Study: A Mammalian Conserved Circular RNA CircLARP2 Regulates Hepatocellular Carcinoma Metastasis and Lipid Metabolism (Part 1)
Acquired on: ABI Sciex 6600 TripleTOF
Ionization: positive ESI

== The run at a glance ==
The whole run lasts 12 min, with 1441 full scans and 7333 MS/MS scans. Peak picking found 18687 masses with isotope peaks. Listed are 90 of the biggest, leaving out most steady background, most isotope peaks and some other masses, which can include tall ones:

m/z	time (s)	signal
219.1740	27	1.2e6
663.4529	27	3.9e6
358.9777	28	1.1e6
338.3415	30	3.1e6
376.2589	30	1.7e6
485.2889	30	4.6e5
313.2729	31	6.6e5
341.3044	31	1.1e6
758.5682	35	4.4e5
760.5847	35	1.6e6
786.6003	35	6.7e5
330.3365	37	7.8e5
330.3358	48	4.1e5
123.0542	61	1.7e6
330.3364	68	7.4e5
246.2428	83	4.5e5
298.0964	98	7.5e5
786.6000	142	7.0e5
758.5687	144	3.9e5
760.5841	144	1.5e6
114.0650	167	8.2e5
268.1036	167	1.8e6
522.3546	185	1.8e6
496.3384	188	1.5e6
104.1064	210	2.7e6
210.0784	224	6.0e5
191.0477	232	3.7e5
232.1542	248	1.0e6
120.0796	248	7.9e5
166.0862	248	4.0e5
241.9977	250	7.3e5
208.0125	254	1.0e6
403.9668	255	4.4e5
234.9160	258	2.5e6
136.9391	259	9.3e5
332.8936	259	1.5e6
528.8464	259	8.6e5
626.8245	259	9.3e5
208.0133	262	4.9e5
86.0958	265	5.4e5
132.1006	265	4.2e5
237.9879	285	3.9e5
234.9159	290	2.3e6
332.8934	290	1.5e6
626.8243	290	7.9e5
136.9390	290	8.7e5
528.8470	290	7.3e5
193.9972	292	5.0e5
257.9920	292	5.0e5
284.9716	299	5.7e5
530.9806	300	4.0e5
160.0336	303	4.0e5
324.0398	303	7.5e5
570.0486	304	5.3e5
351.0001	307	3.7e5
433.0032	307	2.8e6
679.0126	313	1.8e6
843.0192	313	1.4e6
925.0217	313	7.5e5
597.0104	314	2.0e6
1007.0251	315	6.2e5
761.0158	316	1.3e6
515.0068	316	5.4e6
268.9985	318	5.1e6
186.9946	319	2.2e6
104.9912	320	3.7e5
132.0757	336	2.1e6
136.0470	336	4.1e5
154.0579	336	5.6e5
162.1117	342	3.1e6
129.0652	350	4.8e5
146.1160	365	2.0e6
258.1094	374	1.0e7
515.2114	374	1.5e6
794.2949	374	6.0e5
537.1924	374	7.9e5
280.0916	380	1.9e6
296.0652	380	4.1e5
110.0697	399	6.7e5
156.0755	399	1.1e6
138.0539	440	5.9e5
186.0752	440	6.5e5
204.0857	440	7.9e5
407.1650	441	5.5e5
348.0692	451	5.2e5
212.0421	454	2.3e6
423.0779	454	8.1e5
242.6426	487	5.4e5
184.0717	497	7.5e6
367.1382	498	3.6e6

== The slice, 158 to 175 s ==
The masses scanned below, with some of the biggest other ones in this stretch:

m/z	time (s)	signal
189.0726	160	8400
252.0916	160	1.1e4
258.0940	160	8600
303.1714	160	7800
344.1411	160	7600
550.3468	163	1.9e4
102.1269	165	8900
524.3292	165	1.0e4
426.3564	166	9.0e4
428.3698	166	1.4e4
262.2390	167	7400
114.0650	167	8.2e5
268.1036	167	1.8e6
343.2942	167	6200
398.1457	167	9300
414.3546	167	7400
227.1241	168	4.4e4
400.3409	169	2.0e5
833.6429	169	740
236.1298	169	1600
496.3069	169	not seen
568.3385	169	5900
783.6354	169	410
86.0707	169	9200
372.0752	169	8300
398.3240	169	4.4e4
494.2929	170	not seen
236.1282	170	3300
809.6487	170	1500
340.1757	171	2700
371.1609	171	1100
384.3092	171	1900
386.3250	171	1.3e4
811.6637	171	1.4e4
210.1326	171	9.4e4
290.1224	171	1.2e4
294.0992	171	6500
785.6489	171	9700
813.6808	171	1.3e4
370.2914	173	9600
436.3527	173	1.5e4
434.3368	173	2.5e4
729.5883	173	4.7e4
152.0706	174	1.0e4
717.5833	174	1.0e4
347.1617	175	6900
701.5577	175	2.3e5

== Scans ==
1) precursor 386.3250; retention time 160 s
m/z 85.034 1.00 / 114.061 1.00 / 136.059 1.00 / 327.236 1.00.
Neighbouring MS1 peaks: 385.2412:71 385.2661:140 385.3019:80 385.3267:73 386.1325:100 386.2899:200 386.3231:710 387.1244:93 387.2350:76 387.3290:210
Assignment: Tentative composition C22H44NO4+. This scan alone may not settle the call. The spectrum may be mixed.

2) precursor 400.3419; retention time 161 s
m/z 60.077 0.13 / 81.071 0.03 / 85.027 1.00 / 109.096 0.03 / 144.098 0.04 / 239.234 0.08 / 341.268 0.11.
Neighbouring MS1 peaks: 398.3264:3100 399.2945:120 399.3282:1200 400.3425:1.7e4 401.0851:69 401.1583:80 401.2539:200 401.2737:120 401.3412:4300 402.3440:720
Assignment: The ion is C23H46NO4+. (p = 1.00). Likely class: Fatty Acyls.
Peaks:
341.268: C20H37O4+ loss of C3H9N
85.027: C4H5O2+

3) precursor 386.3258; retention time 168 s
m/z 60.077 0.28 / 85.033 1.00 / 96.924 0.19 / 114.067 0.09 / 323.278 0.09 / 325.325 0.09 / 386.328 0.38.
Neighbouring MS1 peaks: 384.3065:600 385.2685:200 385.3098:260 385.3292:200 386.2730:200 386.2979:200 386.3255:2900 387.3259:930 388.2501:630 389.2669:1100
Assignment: Tentative composition C22H44NO4+. This scan alone may not settle the call. Some main peaks are unassigned, so the spectrum may be mixed.

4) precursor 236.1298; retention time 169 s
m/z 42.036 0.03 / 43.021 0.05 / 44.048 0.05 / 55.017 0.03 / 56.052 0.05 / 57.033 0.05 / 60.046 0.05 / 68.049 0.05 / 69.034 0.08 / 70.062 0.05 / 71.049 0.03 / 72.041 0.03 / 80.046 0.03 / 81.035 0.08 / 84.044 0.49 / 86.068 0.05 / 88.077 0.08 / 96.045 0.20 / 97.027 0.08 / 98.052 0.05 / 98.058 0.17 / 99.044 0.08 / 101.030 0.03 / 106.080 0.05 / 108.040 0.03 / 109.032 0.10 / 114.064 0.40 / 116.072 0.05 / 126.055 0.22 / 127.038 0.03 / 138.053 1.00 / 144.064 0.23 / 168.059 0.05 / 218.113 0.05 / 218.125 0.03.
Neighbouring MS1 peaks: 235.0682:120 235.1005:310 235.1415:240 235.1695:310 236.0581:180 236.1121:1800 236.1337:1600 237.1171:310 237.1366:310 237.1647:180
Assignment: Tentative composition C13H18NO3+. The call may need more than this one scan. Some main peaks are unassigned, so the spectrum may be mixed.

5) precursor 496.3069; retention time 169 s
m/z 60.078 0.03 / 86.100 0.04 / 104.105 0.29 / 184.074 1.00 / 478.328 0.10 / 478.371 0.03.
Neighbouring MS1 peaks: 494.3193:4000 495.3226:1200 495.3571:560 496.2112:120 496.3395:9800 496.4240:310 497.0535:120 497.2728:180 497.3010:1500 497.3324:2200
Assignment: Likely the lipid PC 15:0 (C23H46NO8P, [M+H]+). This scan alone may not settle the call. (p = 0.74).
Peaks:
104.105: C5H14NO+

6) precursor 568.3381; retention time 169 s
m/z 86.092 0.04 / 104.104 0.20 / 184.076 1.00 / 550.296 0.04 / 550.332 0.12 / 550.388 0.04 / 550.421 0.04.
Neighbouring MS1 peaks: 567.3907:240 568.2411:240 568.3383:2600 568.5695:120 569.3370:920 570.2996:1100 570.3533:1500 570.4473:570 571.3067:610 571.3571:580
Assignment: A weak lead: LPC 22:6, C30H50NO7P, [M+H]+. (p = 0.58).
Peaks:
550.332: C30H49NO6P+ loss of H2O
184.076: C12H10NO+

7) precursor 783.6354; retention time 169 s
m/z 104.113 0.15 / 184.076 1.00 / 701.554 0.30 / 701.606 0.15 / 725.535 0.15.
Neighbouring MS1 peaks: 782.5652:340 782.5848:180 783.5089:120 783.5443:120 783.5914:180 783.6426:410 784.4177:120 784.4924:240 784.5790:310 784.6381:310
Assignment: Likely the lipid SM 40:3;O2 (C45H87N2O6P, [M+H]+). (p = 0.81) The spectrum may be mixed.
Peaks:
701.554: C39H78N2O6P+ loss of C6H10
184.076: C12H10NO+

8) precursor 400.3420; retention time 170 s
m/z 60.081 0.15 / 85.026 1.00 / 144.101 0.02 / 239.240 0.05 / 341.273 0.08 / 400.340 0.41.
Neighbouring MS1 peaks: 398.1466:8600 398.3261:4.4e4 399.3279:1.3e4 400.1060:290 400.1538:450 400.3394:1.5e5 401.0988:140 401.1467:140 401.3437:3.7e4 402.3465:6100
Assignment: Tentative composition C23H46NO4+. The call may need more than this one scan. Some main peaks are unassigned, so the spectrum may be mixed.

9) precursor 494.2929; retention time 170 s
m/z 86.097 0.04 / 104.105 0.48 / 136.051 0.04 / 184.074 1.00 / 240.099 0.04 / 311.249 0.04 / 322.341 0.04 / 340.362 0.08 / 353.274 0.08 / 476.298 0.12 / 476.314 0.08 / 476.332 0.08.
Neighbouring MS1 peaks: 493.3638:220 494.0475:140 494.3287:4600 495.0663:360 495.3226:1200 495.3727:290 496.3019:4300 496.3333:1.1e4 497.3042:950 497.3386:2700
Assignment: By mass alone: 104.105 C5H14NO+. Possible markers: 104.105 (choline). Formula candidates: C27H44NO5S+ 0.26. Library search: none.

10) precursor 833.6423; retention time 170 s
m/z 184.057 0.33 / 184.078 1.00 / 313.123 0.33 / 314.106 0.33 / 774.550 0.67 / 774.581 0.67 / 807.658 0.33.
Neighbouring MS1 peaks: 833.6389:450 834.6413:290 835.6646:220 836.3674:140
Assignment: Tentative composition C47H91N2NaO6P+. Another ion of the same compound would help confirm this.

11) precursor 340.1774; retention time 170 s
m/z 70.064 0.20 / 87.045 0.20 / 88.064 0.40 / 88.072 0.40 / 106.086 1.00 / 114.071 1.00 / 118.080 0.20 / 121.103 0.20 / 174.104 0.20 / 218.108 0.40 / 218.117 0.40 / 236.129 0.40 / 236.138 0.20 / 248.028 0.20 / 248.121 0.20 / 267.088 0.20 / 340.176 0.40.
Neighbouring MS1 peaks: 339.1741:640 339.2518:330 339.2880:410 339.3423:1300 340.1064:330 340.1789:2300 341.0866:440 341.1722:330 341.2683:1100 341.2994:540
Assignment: By mass alone: 106.086 C4H12NO2+, 87.045 C4H7O2+, 70.064 C4H8N+. Possible markers: 70.064 (proline immonium). No confident formula. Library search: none.

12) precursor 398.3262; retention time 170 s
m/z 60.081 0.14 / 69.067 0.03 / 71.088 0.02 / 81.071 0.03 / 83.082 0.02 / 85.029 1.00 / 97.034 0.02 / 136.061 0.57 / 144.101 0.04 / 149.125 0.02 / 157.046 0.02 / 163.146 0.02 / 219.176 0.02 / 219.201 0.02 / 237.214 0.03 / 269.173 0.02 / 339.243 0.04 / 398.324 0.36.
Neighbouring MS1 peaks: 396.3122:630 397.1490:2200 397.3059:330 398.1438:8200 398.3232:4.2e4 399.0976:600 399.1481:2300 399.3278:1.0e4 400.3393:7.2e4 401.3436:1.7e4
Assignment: The ion is C23H44NO4+. (p = 1.00). Likely class: Fatty Acyls.
Peaks:
398.324: C23H44NO4+ (precursor)
144.101: C7H14NO2+
136.061: C4H10NO4+
85.029: C4H5O2+
60.081: C3H10N+

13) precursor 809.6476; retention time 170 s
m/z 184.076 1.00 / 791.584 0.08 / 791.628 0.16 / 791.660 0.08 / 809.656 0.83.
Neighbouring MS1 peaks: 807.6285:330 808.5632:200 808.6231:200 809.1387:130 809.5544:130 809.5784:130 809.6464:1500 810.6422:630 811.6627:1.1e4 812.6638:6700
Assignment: Tentative composition C47H90N2O6P+. (p = 0.64).
Peaks:
809.656: C47H90N2O6P+ (precursor)
184.076: C12H10NO+

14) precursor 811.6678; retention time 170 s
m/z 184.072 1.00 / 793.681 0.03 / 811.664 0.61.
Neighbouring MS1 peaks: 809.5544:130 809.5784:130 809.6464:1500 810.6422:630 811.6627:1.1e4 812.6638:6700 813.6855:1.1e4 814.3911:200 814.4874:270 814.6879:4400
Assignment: Level 3: SM 42:3;O2 | C47H91N2O6P | [M+H]+.
Peaks:
811.664: C47H92N2O6P+ (precursor)
184.072: C5H15NO4P+

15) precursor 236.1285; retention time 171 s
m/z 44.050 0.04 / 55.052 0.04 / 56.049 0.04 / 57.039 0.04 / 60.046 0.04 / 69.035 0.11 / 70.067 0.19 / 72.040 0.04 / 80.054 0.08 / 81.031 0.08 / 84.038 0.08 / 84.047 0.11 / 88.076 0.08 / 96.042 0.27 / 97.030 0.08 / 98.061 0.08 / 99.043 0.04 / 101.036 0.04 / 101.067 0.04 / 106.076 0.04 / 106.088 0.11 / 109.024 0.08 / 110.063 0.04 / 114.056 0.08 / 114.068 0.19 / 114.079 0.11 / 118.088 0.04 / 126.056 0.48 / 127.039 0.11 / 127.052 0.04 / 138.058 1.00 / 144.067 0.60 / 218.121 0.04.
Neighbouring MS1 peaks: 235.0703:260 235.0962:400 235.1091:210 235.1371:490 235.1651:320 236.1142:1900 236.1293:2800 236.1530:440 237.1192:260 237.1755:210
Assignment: Tentative composition C13H18NO3+. The call may need more than this one scan. Some main peaks are unassigned, so the spectrum may be mixed.

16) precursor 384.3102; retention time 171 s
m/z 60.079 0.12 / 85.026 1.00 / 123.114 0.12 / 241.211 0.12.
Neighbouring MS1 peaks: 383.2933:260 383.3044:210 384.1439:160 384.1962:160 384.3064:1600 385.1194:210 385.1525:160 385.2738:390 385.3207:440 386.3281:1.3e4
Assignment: Tentative composition C22H42NO4+. Some main peaks are unassigned, so the spectrum may be mixed.

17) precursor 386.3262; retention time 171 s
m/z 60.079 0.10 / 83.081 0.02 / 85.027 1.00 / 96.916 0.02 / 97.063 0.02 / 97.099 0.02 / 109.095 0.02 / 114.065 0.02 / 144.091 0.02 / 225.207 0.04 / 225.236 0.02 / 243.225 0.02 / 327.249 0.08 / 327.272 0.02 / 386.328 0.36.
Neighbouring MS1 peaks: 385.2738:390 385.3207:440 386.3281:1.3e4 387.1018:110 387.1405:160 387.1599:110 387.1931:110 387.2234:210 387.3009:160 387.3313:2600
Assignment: CAR 15:0, C22H43NO4, [M+H]+; acylcarnitine by its class-specific fragments.
Peaks:
386.328: C22H44NO4+ (precursor)
85.027: C4H5O2+
60.079: C3H10N+

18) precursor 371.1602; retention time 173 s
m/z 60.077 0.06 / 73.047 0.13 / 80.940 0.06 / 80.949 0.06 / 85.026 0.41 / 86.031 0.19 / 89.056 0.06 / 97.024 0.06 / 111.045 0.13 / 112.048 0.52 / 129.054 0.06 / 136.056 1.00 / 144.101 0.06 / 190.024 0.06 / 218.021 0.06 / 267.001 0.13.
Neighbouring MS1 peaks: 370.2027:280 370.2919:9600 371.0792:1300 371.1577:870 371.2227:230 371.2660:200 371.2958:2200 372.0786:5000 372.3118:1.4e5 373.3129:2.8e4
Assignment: Tentative composition C20H23N2O5+. Another ion of the same compound would help confirm this. Some main peaks are unassigned, so the spectrum may be mixed. The spectrum may be mixed.

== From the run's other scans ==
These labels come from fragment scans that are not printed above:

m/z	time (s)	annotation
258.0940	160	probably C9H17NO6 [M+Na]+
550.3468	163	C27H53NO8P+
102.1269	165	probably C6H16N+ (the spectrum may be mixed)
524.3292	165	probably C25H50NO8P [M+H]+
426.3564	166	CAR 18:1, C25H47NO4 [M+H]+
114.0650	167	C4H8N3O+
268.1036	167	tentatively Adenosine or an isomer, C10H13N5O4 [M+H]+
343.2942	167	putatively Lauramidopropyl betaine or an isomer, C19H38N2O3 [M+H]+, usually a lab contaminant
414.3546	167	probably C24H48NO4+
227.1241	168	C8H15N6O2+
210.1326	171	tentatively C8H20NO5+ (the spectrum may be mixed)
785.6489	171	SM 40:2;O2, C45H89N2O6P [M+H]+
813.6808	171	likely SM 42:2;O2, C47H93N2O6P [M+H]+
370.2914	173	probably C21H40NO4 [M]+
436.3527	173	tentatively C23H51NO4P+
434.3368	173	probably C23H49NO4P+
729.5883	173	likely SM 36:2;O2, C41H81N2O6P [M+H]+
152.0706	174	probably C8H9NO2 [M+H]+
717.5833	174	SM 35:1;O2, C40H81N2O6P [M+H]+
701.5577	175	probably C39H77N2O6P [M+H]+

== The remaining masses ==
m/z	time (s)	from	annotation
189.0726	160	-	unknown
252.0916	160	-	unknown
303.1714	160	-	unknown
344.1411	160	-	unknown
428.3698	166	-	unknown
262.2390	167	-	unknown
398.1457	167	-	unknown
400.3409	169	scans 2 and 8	C23H46NO4+
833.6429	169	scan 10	tentatively C47H91N2NaO6P+
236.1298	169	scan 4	tentatively C13H18NO3+ (the spectrum may be mixed)
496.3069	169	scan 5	likely PC 15:0, C23H46NO8P [M+H]+ (not in the survey scan, so doubtful)
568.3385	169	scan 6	tentatively LPC 22:6, C30H50NO7P [M+H]+
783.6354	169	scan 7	likely SM 40:3;O2, C45H87N2O6P [M+H]+ (the spectrum may be mixed)
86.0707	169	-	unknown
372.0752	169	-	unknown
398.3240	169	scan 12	C23H44NO4+
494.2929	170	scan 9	unknown
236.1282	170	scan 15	tentatively C13H18NO3+ (the spectrum may be mixed)
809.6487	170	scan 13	tentatively C47H90N2O6P+
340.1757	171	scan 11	unknown
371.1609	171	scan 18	tentatively C20H23N2O5+ (the spectrum may be mixed)
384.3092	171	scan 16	tentatively C22H42NO4+ (the spectrum may be mixed)
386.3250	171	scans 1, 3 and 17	CAR 15:0, C22H43NO4 [M+H]+
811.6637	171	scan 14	SM 42:3;O2, C47H91N2O6P [M+H]+
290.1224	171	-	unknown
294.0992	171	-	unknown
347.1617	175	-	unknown